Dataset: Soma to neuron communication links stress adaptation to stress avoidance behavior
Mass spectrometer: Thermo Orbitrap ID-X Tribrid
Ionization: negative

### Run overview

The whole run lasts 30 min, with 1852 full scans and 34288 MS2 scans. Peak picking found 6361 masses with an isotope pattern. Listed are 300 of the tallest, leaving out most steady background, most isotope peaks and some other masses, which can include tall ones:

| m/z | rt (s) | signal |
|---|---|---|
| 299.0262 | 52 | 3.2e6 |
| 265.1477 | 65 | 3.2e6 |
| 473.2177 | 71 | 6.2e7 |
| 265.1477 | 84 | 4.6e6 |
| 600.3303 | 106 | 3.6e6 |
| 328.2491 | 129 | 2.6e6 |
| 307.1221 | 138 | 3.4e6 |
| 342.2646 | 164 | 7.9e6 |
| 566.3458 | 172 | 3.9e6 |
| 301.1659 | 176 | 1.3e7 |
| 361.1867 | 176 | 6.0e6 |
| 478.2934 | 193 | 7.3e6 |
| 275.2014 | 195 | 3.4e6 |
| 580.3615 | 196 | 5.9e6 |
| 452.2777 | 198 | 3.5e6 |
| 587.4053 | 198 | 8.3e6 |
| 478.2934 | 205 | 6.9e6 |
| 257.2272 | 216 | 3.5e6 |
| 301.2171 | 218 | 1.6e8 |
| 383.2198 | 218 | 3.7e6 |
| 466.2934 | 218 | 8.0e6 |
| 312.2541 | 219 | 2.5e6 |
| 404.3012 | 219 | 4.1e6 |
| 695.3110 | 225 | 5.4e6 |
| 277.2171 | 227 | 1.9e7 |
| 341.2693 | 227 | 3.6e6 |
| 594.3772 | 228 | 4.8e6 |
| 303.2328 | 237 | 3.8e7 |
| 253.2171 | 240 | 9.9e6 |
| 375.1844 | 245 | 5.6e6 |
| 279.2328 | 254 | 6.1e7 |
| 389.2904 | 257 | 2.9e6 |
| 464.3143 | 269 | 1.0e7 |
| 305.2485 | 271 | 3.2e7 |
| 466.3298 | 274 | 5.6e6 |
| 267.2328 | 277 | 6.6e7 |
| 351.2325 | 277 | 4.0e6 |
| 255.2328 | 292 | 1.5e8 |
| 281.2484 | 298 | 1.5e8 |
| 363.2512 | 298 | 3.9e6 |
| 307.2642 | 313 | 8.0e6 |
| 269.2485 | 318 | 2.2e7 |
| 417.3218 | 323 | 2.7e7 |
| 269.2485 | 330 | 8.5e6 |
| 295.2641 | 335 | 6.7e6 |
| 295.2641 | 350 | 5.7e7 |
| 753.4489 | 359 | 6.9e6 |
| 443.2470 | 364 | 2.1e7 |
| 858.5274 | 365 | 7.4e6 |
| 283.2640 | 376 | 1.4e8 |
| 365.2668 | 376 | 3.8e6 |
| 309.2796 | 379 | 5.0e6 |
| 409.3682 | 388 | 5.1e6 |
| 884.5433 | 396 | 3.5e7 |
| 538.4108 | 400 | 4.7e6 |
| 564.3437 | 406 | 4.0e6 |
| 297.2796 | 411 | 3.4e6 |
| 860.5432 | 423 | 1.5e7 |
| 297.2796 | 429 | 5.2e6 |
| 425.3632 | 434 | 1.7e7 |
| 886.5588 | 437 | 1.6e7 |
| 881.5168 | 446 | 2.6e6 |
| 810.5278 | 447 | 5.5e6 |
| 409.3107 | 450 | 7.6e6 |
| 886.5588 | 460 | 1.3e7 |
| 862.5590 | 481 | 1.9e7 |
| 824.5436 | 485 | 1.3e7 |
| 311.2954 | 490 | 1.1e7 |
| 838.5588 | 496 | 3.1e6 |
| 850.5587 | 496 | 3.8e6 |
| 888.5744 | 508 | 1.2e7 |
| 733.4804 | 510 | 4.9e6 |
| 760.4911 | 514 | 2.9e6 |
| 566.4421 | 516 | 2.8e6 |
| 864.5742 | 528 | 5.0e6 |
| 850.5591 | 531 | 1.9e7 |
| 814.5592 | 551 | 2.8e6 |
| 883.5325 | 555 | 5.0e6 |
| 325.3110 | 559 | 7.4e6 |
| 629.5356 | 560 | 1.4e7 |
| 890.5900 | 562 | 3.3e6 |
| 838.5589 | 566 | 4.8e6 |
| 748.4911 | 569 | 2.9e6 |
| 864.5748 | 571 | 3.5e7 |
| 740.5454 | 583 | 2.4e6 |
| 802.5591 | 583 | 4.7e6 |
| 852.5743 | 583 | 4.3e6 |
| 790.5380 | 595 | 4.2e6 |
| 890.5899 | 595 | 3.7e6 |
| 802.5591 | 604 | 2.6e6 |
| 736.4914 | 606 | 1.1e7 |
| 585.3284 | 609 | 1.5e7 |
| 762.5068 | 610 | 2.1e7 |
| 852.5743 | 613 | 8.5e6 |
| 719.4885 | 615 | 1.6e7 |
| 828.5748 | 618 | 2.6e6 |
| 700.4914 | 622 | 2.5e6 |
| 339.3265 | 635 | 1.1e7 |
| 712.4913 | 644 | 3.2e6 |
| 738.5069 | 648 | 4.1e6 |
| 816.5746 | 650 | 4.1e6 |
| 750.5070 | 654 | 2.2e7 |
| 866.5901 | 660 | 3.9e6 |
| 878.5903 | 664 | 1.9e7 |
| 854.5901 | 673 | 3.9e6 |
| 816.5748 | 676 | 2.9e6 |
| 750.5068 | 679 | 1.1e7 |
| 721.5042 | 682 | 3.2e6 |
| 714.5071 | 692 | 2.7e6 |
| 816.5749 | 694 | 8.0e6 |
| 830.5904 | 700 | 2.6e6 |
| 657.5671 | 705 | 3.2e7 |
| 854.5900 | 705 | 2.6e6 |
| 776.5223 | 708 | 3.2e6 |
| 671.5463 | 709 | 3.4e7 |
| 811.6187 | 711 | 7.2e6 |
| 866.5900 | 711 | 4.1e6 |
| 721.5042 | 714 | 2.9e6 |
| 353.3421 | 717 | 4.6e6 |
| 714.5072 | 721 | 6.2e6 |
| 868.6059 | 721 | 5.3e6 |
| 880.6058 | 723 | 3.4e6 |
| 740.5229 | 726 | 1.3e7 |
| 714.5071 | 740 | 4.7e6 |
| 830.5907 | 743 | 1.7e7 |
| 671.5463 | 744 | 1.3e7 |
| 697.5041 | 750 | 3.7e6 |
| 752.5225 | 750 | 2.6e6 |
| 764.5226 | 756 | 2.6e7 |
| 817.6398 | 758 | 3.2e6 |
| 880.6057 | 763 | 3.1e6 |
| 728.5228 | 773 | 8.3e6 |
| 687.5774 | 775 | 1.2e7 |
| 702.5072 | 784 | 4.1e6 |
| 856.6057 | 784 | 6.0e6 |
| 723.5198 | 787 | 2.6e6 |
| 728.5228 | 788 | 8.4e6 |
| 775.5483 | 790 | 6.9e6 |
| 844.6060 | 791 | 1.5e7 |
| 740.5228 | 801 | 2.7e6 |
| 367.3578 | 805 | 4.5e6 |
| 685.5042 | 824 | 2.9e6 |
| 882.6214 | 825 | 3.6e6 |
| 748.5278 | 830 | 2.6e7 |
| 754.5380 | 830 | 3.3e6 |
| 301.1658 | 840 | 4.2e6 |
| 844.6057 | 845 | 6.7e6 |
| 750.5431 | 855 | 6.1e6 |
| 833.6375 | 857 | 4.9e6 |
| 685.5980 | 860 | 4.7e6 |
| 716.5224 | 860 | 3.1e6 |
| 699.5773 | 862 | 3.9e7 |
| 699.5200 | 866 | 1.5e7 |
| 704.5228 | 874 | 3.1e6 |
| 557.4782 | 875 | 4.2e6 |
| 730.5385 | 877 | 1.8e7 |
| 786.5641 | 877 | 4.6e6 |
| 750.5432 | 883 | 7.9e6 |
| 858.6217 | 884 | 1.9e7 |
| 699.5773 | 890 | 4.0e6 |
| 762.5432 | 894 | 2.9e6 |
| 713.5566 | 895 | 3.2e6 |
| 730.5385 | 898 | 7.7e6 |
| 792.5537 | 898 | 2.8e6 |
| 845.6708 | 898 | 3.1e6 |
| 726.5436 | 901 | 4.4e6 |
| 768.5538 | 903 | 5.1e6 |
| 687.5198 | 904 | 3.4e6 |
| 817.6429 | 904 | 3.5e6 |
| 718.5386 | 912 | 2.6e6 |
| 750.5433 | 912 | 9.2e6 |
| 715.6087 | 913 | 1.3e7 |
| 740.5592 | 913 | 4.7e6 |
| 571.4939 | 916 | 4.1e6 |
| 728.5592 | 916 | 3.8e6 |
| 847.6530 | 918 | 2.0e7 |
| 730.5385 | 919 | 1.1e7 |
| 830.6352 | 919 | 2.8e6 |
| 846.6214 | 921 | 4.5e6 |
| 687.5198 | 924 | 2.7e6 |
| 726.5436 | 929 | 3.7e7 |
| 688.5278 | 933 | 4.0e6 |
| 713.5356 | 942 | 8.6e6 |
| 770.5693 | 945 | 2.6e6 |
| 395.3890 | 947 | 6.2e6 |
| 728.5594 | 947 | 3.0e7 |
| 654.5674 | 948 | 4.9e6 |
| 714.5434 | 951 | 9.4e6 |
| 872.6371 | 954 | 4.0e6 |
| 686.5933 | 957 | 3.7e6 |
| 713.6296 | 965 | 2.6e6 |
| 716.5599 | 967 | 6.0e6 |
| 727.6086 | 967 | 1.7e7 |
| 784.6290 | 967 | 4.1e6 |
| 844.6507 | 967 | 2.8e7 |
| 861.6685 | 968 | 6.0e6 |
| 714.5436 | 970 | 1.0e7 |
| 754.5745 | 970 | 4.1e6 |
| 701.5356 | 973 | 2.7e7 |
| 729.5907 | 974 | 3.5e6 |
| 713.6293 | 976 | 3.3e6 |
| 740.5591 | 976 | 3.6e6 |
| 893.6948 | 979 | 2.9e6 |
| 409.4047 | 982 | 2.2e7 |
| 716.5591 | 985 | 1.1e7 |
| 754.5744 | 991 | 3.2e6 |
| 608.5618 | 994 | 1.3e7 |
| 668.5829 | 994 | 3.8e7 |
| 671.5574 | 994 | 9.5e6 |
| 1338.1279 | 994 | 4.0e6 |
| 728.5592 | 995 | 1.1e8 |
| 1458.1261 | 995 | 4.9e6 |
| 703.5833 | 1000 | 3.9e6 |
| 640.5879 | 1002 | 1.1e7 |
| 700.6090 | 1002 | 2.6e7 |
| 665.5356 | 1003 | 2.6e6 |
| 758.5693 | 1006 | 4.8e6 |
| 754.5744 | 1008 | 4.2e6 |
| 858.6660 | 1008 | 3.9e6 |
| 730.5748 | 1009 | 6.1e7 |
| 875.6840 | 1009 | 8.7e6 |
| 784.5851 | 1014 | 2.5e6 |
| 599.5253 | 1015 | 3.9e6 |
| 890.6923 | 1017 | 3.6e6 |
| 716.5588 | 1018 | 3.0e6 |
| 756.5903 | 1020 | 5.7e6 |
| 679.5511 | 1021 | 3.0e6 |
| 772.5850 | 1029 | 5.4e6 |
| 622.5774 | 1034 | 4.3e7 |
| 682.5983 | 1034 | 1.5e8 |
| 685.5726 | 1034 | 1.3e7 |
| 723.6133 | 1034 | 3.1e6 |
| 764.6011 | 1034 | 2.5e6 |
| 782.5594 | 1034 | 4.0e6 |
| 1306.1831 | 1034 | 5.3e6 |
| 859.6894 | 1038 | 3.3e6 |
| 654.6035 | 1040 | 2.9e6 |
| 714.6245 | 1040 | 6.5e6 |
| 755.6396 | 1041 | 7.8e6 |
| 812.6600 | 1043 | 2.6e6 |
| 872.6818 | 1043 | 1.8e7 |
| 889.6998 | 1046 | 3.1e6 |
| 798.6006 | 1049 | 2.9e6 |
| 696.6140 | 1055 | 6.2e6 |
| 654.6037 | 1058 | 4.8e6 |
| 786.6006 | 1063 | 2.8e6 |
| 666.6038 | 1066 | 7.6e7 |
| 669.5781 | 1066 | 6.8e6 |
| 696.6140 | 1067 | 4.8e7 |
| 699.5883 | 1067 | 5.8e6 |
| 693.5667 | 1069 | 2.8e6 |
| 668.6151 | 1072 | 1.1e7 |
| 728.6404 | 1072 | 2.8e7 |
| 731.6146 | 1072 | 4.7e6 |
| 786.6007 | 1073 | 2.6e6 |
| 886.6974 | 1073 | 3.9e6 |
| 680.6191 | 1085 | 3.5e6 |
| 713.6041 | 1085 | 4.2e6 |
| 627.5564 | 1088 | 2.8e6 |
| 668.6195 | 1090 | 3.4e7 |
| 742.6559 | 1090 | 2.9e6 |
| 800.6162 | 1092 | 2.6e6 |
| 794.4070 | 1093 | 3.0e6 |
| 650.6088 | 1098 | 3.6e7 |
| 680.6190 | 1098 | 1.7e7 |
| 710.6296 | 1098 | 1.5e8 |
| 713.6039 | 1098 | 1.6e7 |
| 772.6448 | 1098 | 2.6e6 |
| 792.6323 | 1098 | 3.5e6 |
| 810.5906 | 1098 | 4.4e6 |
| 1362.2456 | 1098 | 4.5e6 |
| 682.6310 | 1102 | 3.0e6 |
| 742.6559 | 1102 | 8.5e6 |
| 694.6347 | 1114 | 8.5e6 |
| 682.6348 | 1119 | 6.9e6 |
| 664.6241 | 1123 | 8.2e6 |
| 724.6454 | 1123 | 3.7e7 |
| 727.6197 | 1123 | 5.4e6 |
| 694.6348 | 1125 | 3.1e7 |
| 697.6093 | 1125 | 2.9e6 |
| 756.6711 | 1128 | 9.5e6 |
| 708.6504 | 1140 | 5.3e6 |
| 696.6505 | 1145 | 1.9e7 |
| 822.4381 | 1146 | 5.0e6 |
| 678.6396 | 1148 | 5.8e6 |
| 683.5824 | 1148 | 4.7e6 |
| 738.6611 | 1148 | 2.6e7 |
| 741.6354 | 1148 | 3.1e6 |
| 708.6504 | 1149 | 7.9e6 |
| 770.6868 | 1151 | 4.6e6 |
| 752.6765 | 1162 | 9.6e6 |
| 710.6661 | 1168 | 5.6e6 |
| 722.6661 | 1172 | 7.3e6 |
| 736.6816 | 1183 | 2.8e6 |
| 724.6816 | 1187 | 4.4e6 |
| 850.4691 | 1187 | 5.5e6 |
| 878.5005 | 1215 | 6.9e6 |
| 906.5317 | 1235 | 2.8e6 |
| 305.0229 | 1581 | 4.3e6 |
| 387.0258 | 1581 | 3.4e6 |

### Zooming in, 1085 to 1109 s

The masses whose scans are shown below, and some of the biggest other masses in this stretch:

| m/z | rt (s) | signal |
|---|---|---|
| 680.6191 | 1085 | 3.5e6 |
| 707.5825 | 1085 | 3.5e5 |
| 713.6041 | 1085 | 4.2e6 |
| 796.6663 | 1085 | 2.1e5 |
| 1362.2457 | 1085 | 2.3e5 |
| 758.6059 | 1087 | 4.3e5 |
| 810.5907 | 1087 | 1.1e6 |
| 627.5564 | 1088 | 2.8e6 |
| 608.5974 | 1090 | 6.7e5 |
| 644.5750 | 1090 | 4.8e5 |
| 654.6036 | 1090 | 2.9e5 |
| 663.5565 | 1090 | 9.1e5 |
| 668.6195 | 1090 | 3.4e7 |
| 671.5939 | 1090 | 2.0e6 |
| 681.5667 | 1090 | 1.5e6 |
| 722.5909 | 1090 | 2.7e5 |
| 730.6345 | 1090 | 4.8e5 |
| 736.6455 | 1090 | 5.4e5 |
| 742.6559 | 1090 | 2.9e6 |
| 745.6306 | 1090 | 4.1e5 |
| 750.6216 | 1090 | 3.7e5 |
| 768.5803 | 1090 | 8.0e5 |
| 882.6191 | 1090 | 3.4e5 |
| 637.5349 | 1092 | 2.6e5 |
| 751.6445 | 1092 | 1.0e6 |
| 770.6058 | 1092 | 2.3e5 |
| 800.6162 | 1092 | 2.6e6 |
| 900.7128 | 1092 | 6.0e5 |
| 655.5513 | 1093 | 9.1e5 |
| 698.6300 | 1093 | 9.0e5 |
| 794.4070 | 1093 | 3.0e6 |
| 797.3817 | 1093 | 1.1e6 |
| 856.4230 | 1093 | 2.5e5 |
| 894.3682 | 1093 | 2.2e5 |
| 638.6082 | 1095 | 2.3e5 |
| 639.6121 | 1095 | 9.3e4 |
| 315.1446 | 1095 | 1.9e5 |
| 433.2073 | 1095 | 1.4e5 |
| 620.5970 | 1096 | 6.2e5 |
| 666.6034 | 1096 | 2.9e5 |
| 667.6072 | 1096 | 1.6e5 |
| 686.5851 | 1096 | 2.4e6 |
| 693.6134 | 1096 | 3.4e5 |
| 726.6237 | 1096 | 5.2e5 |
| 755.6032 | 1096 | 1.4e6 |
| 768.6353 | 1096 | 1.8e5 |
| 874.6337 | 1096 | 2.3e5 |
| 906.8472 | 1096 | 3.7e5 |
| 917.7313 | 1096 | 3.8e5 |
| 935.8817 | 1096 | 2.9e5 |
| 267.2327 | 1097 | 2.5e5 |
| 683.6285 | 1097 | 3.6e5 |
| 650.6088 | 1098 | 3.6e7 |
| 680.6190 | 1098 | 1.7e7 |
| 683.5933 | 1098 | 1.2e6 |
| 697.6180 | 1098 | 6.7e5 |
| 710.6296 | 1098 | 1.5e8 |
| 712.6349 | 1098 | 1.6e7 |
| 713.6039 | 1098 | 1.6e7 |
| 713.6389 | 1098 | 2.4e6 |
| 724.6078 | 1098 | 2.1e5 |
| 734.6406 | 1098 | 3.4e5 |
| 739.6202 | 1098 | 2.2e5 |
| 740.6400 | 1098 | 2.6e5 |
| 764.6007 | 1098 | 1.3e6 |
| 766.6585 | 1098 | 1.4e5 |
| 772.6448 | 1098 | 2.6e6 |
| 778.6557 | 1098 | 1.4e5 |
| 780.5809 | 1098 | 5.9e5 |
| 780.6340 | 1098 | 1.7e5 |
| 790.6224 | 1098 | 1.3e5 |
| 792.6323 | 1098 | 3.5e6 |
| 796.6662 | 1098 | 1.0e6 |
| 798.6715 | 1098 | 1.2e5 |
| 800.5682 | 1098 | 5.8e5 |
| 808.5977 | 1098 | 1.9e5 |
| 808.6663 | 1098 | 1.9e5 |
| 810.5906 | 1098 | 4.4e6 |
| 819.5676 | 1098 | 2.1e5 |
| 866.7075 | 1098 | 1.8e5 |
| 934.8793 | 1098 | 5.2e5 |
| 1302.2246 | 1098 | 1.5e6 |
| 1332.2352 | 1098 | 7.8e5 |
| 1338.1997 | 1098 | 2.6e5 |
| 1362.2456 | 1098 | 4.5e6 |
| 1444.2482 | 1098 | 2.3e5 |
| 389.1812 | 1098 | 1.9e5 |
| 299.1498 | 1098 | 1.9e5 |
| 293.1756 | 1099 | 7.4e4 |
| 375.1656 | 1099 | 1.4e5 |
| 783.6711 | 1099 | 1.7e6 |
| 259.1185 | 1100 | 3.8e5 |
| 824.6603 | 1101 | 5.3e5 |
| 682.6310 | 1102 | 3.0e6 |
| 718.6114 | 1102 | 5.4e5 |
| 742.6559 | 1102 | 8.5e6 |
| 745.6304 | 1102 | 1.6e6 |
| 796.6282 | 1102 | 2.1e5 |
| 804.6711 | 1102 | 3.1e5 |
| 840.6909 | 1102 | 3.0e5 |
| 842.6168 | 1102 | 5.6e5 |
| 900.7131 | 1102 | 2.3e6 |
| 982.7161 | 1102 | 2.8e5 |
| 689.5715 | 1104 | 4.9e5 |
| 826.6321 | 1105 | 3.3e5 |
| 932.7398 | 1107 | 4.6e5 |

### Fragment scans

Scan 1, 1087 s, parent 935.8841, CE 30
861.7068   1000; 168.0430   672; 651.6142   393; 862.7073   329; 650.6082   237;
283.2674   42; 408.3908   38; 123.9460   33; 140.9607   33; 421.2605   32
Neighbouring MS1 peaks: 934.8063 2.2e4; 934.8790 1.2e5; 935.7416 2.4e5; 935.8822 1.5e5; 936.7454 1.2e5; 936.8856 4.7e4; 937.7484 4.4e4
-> Ion formula probably C59H116NO6-. What was isolated is the M+1 isotope of that ion. The spectrum may be mixed.

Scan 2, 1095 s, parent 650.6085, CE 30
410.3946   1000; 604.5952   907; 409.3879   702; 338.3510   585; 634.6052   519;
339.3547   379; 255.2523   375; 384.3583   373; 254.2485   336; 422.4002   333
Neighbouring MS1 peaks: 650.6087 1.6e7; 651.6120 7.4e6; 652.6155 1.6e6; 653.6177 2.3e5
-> Ion formula probably C41H80NO4-. Much of the strong signal is not assigned to this ion.

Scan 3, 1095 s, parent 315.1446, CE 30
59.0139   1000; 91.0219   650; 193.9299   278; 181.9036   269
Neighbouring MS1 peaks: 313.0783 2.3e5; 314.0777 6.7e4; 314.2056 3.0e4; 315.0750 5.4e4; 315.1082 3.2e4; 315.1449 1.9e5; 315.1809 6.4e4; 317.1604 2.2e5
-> Ion formula probably C15H23O7-. This scan alone may not settle the call.

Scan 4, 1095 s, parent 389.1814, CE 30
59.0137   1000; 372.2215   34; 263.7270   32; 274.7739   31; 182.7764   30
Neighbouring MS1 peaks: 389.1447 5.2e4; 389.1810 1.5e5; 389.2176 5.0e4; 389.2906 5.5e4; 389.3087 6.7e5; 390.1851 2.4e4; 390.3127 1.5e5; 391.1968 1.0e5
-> Ion formula probably C18H29O9-. Confidence 0.65. The spectrum may be mixed.

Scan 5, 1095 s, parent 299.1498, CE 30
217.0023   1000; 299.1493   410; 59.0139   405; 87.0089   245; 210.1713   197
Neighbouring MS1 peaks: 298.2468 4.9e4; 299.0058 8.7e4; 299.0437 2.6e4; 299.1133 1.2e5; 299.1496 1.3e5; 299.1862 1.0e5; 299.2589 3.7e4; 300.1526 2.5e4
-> Ion formula probably C15H23O6-. This ion alone may not settle the call. The spectrum may be mixed.

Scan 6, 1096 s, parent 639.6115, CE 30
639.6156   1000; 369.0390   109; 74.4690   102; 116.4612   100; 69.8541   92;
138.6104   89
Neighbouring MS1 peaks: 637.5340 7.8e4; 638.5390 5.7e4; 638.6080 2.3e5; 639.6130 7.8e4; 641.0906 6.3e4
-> Ion formula probably C40H80NO4-. What was isolated is the M+1 isotope of that ion.

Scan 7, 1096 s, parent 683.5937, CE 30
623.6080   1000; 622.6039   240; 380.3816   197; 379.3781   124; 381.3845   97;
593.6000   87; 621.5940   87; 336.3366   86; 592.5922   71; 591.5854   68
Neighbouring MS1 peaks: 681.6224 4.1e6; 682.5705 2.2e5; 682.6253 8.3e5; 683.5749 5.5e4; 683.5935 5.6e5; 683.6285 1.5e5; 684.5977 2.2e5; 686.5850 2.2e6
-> Likely inorganic or metal-containing ion. Confidence 0.80.

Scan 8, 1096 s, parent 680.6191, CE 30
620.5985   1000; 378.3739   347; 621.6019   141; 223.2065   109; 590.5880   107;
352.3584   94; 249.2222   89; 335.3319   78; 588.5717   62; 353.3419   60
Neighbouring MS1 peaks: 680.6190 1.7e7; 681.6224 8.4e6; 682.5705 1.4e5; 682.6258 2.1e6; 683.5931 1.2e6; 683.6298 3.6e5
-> Ion formula C42H82NO5-; adduct and structure open. Confidence 1.00. Likely class: Sphingolipids.

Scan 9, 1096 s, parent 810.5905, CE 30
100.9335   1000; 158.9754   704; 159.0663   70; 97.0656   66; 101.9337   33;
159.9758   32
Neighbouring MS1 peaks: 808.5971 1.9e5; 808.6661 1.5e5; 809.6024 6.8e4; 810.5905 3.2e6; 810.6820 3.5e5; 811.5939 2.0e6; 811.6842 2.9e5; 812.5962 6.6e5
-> No confident formula. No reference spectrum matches.

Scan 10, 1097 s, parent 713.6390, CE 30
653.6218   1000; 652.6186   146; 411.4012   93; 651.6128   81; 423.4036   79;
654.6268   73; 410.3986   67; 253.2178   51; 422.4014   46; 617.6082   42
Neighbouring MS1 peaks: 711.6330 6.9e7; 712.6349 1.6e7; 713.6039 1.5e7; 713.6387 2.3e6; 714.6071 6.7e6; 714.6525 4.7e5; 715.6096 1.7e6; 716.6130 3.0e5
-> Candidate ion formulas, none certain: C42H85N2O6-, score 0.20. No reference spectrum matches. The spectrum may be mixed.

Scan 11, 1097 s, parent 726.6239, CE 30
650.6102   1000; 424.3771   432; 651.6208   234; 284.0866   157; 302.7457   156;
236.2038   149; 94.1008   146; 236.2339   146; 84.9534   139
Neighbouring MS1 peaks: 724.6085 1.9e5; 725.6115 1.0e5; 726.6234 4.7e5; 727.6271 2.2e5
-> Ion formula probably C43H84NO7-.

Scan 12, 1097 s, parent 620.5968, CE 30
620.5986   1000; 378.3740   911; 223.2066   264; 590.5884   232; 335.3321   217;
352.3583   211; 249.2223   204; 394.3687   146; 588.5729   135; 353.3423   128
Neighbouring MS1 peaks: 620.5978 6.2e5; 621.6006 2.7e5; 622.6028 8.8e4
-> Elutes with scan 8, and the two masses fit one molecule, C40H79NO3, as [M+CH3COO]- there and [M-H]- here. That would make the ion C40H78NO3-.

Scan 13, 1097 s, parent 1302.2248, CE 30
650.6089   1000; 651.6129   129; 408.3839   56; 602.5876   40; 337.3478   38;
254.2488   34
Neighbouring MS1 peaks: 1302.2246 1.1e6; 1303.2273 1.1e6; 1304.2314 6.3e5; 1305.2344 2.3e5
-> Comes out with scan 2, and together they fit one molecule, C41H81NO4, as [M-H]- there and [2M-H]- here. The ion is then C82H161N2O8-.

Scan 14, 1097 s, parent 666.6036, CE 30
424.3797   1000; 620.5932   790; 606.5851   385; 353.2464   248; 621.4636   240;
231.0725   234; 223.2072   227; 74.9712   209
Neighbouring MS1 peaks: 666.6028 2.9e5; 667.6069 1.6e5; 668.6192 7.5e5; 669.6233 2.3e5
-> Comes out with scan 8, and the two masses fit one molecule, C40H79NO3, as [M+CH3COO]- there and [M+HCOO]- here. So this ion is probably C41H80NO5-.

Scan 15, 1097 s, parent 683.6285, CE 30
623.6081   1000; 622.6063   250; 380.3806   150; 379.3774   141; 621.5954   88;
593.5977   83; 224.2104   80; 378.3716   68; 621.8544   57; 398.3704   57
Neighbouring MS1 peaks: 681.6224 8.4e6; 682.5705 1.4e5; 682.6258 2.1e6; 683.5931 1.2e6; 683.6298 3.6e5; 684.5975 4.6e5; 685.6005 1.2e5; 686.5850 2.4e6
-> Mass differences fit C2H4O2 to 623.6081. Candidate ion formulas, none certain: C41H83N2O5-, score 0.32. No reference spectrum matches. The spectrum may be mixed.

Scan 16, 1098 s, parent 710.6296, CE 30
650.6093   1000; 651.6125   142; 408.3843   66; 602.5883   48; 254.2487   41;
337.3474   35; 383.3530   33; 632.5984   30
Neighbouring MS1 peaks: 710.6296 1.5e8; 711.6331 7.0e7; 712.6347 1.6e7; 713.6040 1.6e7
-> Ion formula C43H84NO6-; adduct and structure open. Confidence 1.00.

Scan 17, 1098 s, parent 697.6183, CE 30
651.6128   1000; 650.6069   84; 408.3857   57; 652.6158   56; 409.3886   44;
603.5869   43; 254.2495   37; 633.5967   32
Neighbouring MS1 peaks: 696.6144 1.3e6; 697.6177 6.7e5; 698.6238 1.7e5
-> Mass differences fit CH2O2 to 651.6128. Ion formula C42H82NO6-; adduct and structure open. What was isolated is the M+1 isotope of that ion.

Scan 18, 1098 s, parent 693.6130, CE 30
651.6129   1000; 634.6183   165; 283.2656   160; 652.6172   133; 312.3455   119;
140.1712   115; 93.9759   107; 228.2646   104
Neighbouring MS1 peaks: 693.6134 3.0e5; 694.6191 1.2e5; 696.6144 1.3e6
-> Likely inorganic or metal-containing ion. This scan alone may not settle the call. Confidence 0.78.

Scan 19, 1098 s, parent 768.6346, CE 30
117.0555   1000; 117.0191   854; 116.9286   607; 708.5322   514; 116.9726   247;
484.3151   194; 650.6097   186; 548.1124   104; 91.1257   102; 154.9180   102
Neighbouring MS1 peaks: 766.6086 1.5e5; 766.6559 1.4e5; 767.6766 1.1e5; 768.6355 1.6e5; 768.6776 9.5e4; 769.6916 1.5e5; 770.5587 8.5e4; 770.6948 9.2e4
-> Ion formula probably C45H86NO8-. This scan alone may not settle the call. Much of the strong signal is not assigned to this ion.

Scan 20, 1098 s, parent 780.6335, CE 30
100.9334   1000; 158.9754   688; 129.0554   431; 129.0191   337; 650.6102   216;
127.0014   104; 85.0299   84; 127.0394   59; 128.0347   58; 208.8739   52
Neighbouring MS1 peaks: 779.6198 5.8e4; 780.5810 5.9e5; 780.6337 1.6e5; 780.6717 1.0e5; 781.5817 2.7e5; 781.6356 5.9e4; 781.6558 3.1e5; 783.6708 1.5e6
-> No confident formula. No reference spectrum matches. The spectrum may be mixed.

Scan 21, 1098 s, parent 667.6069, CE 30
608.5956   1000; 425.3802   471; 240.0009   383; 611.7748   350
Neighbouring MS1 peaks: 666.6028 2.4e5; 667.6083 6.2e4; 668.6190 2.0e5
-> Ion formula C41H80NO5-; adduct and structure open. What was isolated is the M+1 isotope of that ion.

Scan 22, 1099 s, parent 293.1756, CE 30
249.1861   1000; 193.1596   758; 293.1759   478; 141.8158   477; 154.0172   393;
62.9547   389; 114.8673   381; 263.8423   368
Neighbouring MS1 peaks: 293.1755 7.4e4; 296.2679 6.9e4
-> Mass differences fit CO2 to 249.1861. Ion formula probably C17H25O4-.

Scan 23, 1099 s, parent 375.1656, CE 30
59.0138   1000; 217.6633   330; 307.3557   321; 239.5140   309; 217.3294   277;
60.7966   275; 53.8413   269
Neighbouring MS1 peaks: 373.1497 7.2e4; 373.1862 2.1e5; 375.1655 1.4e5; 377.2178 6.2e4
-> Ion formula C17H27O9-; adduct and structure open. This scan alone may not settle the call. Much of the strong signal is not assigned to this ion.

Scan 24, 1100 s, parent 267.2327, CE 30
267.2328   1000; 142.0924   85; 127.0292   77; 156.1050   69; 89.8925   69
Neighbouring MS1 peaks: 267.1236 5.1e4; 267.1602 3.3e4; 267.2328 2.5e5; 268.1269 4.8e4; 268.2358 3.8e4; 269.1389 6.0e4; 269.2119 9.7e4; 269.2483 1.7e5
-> Ion formula C17H31O2-; adduct and structure open. Possibly formed in the source.

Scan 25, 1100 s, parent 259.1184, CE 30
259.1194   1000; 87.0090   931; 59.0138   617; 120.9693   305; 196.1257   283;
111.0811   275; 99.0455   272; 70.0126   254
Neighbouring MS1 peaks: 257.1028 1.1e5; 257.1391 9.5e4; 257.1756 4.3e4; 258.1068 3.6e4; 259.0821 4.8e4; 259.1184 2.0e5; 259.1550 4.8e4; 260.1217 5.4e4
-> C12H19O6-; most likely C11H18O4 as [M+HCOO]-. No structure assigned. Confidence 0.76.

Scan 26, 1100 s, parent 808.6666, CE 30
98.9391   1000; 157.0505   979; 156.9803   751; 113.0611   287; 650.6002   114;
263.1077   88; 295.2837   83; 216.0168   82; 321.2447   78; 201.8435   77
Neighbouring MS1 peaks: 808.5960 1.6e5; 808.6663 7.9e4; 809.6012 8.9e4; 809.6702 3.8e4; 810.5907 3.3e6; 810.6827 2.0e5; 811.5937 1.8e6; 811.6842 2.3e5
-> No confident formula. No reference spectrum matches. The spectrum may be mixed.

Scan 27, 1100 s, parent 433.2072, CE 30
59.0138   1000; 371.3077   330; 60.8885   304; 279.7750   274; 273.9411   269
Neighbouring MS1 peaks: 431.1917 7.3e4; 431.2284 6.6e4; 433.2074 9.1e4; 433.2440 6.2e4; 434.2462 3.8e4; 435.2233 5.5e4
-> Ion formula probably C20H33O10-. Much of the strong signal is not assigned to this ion.

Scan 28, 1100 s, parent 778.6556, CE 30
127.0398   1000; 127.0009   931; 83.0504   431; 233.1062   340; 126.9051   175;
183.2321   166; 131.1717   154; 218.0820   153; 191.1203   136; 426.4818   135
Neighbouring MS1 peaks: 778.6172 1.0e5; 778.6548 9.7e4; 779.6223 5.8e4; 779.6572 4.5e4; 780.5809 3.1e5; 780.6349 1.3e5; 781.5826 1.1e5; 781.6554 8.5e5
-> No confident formula. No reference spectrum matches. The spectrum may be mixed.

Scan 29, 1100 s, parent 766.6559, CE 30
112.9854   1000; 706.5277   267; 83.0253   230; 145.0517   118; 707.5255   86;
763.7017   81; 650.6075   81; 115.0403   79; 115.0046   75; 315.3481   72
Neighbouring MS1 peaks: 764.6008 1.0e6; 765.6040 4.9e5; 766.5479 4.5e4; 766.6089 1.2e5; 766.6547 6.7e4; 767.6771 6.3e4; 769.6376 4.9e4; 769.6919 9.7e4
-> No confident formula. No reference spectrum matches. The spectrum may be mixed.

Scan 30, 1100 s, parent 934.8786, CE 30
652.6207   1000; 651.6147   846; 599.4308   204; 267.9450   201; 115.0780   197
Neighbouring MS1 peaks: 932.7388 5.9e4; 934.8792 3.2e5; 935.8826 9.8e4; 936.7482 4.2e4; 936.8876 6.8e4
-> Ion formula probably C59H116NO6-. This scan alone may not settle the call.

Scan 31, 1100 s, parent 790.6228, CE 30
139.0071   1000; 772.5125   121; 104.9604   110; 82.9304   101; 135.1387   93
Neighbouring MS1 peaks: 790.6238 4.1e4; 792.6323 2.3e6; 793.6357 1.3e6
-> Ion formula probably C44H87NO8P-. What was isolated is the M+2 isotope of that ion.

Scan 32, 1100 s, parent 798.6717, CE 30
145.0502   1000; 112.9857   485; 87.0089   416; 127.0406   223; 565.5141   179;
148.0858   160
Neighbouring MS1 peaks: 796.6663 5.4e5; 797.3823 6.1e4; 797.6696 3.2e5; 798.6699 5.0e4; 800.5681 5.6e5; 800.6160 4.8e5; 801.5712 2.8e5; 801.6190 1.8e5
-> No confident formula. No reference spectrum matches.

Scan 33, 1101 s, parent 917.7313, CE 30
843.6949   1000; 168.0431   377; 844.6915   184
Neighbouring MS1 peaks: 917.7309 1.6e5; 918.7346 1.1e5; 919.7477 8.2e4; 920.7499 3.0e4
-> Tentatively the lipid SM 44:1;O3 (C49H99N2O7P, [M+CH3COO]-). Confidence 0.65.

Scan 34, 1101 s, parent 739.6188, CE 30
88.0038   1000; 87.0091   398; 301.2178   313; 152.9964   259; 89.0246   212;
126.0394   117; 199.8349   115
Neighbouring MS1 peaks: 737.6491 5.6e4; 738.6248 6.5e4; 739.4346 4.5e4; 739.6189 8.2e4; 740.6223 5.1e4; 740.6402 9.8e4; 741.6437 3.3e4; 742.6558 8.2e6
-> Candidate ion formulas, none certain: C43H83N2O7-, score 0.51. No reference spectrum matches.

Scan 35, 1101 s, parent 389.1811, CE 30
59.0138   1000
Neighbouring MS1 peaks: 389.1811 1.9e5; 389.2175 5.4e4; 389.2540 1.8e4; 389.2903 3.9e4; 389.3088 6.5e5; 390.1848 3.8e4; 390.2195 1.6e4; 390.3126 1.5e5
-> Ion formula probably C18H29O9-. Confidence 0.75. The spectrum may be mixed.

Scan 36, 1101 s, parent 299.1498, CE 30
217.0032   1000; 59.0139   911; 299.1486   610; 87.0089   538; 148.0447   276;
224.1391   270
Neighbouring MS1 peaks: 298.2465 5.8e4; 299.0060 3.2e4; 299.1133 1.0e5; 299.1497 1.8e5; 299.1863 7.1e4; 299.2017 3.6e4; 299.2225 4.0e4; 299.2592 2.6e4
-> Ion formula probably C15H23O6-. This ion alone may not settle the call. The spectrum may be mixed.

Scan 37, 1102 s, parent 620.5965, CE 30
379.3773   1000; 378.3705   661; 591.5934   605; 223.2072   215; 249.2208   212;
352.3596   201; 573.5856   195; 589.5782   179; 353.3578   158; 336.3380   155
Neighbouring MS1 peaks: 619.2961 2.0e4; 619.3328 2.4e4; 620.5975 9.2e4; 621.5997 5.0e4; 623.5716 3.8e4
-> Comes out with scan 8, and the two masses fit one molecule, C40H79NO3, as [M+CH3COO]- there and [M-H]- here. That would make the ion C40H78NO3-.

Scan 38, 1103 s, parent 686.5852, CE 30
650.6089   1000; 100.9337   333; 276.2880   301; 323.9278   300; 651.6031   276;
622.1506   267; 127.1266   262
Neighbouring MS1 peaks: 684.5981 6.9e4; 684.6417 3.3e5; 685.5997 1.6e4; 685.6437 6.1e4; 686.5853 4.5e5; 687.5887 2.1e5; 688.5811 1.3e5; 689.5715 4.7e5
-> Comes out with scan 2, and the two masses fit one molecule, C41H81NO4, as [M-H]- there and [M+Cl]- here. From this scan alone: Likely inorganic or metal-containing ion. Confidence 0.65.

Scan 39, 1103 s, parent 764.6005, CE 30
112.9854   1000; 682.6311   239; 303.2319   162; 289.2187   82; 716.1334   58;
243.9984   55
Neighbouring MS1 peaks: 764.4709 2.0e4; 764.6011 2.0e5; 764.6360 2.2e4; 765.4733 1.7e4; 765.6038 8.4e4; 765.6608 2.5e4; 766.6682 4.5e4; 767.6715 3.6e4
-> Comes out with scan 2, and together they fit one molecule, C41H81NO4, as [M-H]- there and [M+CF3COO]- here. Probably Cer 41:1;O3, C41H81NO4, as [M+CF3COO]-. This ion alone may not settle the call. Confidence 0.89.

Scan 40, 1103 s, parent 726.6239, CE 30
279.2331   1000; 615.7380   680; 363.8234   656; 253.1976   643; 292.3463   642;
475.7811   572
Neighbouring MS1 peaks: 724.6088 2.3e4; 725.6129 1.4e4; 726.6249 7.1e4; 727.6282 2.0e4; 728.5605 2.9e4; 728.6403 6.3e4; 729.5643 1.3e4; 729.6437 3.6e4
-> Ion formula probably C43H84NO7-. This scan alone may not settle the call. Much of the strong signal is not assigned to this ion.

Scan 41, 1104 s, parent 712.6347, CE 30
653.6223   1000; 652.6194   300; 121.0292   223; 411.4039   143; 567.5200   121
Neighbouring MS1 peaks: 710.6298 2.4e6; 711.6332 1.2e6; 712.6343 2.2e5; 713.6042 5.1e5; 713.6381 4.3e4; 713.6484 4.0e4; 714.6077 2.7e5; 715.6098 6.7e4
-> Candidate ion formulas, none certain: C45H82N3O3-, score 0.40. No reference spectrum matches.

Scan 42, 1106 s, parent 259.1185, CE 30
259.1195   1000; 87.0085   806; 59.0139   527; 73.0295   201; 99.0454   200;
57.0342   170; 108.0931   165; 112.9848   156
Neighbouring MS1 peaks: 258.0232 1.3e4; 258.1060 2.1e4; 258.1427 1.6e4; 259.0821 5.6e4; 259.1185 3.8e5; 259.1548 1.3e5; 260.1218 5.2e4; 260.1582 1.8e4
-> Ion formula C12H19O6-; adduct and structure open. Confidence 1.00.

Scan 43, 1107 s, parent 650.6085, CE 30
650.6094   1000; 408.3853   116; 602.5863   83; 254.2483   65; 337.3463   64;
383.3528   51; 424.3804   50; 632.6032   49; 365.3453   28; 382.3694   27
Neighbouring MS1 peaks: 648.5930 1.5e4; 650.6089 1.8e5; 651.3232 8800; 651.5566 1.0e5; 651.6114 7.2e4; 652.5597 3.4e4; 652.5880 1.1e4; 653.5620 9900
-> Comes out with scan 39, and the two masses fit one molecule, C41H81NO4, as [M+CF3COO]- there and [M-H]- here. That would make the ion C41H80NO4-.

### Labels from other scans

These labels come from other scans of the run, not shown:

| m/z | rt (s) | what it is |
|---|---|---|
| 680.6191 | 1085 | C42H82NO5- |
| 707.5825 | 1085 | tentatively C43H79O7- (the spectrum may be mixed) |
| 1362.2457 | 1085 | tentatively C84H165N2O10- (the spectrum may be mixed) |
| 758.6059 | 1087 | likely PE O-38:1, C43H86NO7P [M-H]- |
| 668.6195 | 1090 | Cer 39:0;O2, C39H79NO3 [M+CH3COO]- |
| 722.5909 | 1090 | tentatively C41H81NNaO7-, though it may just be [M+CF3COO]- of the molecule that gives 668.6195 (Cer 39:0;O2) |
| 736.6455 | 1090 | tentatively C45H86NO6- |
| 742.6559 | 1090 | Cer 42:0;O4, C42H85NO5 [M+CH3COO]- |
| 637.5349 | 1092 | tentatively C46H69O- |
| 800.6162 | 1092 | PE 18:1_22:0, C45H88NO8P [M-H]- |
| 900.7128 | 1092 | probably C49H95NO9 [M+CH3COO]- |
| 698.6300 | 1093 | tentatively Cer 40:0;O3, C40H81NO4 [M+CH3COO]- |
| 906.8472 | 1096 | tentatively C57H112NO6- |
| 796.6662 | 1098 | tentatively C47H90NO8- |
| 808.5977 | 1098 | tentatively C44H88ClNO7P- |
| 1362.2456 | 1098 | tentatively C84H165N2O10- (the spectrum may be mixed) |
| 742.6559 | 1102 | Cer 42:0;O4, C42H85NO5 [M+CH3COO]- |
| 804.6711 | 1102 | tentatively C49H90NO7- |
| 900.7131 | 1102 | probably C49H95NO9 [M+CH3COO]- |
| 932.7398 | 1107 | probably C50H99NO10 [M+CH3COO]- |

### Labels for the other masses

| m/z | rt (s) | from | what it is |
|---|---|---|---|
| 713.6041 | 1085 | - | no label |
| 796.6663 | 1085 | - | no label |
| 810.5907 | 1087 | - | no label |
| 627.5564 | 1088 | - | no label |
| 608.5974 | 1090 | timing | probably [M-H]- of the molecule that gives 668.6195 (Cer 39:0;O2) |
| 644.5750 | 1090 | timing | probably [M+Cl]- of the molecule that gives 668.6195 (Cer 39:0;O2) |
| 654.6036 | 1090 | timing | probably [M+HCOO]- of the molecule that gives 668.6195 (Cer 39:0;O2) |
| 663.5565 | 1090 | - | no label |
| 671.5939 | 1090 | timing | probably [M+NO3]- of the molecule that gives 668.6195 (Cer 39:0;O2) |
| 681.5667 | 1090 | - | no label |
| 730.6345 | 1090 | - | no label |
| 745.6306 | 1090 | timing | probably [M+NO3]- of the molecule that gives 742.6559 (Cer 42:0;O4) |
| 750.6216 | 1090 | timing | probably [M-H+HCOONa]- of the molecule that gives 742.6559 (Cer 42:0;O4) |
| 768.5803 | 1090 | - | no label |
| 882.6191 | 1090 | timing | probably [M-H+CH3COONa]- of the molecule that gives 800.6162 (PE 18:1_22:0) |
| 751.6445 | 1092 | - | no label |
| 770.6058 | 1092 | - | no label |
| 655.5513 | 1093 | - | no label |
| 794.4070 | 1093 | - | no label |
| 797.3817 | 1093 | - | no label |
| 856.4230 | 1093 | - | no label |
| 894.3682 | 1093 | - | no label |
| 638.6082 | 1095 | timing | probably [M-H]- of the molecule that gives 698.6300 (tentatively Cer 40:0;O3) |
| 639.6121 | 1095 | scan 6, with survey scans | probably an isotope peak of 638.6082 |
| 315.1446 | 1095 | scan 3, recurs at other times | tentatively C15H23O7- (perhaps background, or a peak's tail) |
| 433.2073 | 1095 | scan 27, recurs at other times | tentatively C20H33O10- (the spectrum may be mixed) (perhaps background, or a peak's tail) |
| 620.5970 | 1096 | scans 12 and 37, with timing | probably [M-H]- of the molecule that gives 680.6190 (C40H79NO3) |
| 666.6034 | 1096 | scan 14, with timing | probably [M+HCOO]- of the molecule that gives 680.6190 (C40H79NO3) |
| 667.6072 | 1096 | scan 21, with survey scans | probably an isotope peak of 666.6034 |
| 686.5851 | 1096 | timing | probably [M+Cl]- of the molecule that gives 764.6007 (likely Cer 41:1;O3) |
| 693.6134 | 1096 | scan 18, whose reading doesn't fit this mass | no label |
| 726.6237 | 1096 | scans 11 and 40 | tentatively C43H84NO7- |
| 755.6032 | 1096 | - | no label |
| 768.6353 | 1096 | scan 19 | tentatively C45H86NO8- (the spectrum may be mixed) |
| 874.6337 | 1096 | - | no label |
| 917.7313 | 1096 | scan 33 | tentatively SM 44:1;O3, C49H99N2O7P [M+CH3COO]- |
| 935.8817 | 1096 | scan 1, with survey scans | probably an isotope peak of 934.8793 |
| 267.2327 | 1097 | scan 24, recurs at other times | probably C17H31O2- (perhaps background, or a peak's tail) |
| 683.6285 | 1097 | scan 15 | no label |
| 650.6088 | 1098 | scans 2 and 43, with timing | probably [M-H]- of the molecule that gives 764.6007 (likely Cer 41:1;O3) |
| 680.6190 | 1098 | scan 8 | C42H82NO5-, which with 620.5970, 666.6034 and 683.5933 fits [M+CH3COO]- of C40H79NO3 |
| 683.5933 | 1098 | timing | probably [M+NO3]- of the molecule that gives 680.6190 (C40H79NO3) |
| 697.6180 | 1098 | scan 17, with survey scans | probably an isotope peak of 696.6141 |
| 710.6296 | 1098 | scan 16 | C43H84NO6- |
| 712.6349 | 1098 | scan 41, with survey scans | probably an isotope peak of 710.6296 |
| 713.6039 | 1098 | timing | probably [M+NO3]- of the molecule that gives 764.6007 (likely Cer 41:1;O3) |
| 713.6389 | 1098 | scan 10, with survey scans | probably an isotope peak of 710.6296 |
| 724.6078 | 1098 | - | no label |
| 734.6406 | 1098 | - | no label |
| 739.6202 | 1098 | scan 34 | no label |
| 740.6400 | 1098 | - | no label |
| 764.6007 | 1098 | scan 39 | likely Cer 41:1;O3, C41H81NO4 [M+CF3COO]- |
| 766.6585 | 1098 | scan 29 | no label |
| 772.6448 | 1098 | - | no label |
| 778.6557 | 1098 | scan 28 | no label |
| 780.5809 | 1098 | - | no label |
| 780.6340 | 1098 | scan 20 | no label |
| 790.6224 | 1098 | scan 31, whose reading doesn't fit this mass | no label |
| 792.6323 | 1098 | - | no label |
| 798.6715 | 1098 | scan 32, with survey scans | probably an isotope peak of 796.6662 |
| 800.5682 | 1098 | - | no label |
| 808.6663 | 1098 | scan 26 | no label |
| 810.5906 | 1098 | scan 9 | no label |
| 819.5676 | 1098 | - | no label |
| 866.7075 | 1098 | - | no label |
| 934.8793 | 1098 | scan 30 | tentatively C59H116NO6- |
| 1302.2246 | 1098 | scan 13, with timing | probably [2M-H]- of the molecule that gives 764.6007 (likely Cer 41:1;O3) |
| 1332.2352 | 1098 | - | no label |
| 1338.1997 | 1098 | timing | probably [M+Cl]- of the molecule that gives 1362.2456 (tentatively C82H162N2O8) |
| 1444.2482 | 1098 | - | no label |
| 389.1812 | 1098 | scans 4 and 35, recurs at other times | tentatively C18H29O9- (the spectrum may be mixed) (perhaps background, or a peak's tail) |
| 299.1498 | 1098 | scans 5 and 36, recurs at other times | tentatively C15H23O6- (the spectrum may be mixed) (perhaps background, or a peak's tail) |
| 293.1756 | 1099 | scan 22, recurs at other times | tentatively C17H25O4- (perhaps background, or a peak's tail) |
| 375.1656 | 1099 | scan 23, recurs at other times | probably C17H27O9- (the spectrum may be mixed) (perhaps background, or a peak's tail) |
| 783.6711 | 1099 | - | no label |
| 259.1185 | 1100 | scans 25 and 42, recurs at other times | probably C11H18O4 [M+HCOO]- (perhaps background, or a peak's tail) |
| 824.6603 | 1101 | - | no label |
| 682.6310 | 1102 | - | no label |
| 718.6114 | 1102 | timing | probably [M+Cl]- of the molecule that gives 742.6559 (Cer 42:0;O4) |
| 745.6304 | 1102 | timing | probably [M+NO3]- of the molecule that gives 742.6559 (Cer 42:0;O4) |
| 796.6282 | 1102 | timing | probably [M+CF3COO]- of the molecule that gives 742.6559 (Cer 42:0;O4) |
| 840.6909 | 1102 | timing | probably [M-H]- of the molecule that gives 900.7131 (C49H95NO9) |
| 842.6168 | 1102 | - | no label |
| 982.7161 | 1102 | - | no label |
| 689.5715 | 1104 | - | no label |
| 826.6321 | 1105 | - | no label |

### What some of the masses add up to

- At 1090 s, 5 masses probably come from one molecule, Cer 39:0;O2 (C39H79NO3): 668.6195 [M+CH3COO]-, 608.5974 [M-H]-, 654.6036 [M+HCOO]-, 644.5750 [M+Cl]- and 671.5939 [M+NO3]-.
- At 1090 s, 3 masses probably come from one molecule, Cer 42:0;O4 (C42H85NO5): 742.6559 [M+CH3COO]-, 745.6306 [M+NO3]- and 750.6216 [M-H+HCOONa]-.
- At 1092 s, 2 masses probably come from one molecule, PE 18:1_22:0 (C45H88NO8P): 800.6162 [M-H]- and 882.6191 [M-H+CH3COONa]-.
- At 1093 s, 2 masses probably come from one molecule, tentatively Cer 40:0;O3 (C40H81NO4): 698.6300 [M+CH3COO]- and 638.6082 [M-H]-.
- At 1098 s, 5 masses probably come from one molecule, likely Cer 41:1;O3 (C41H81NO4): 764.6007 [M+CF3COO]-, 650.6088 [M-H]-, 686.5851 [M+Cl]-, 713.6039 [M+NO3]- and 1302.2246 [2M-H]-.
- At 1098 s, 4 masses probably come from one molecule, C40H79NO3: 680.6190 [M+CH3COO]-, 620.5970 [M-H]-, 666.6034 [M+HCOO]- and 683.5933 [M+NO3]-.
- At 1098 s, 2 masses probably come from one molecule, C82H162N2O8: 1362.2456 [M+CH3COO]- and 1338.1997 [M+Cl]-.
- At 1102 s, 4 masses probably come from one molecule, Cer 42:0;O4 (C42H85NO5): 742.6559 [M+CH3COO]-, 718.6114 [M+Cl]-, 745.6304 [M+NO3]- and 796.6282 [M+CF3COO]-.
- At 1102 s, 2 masses probably come from one molecule, C49H95NO9: 900.7131 [M+CH3COO]- and 840.6909 [M-H]-.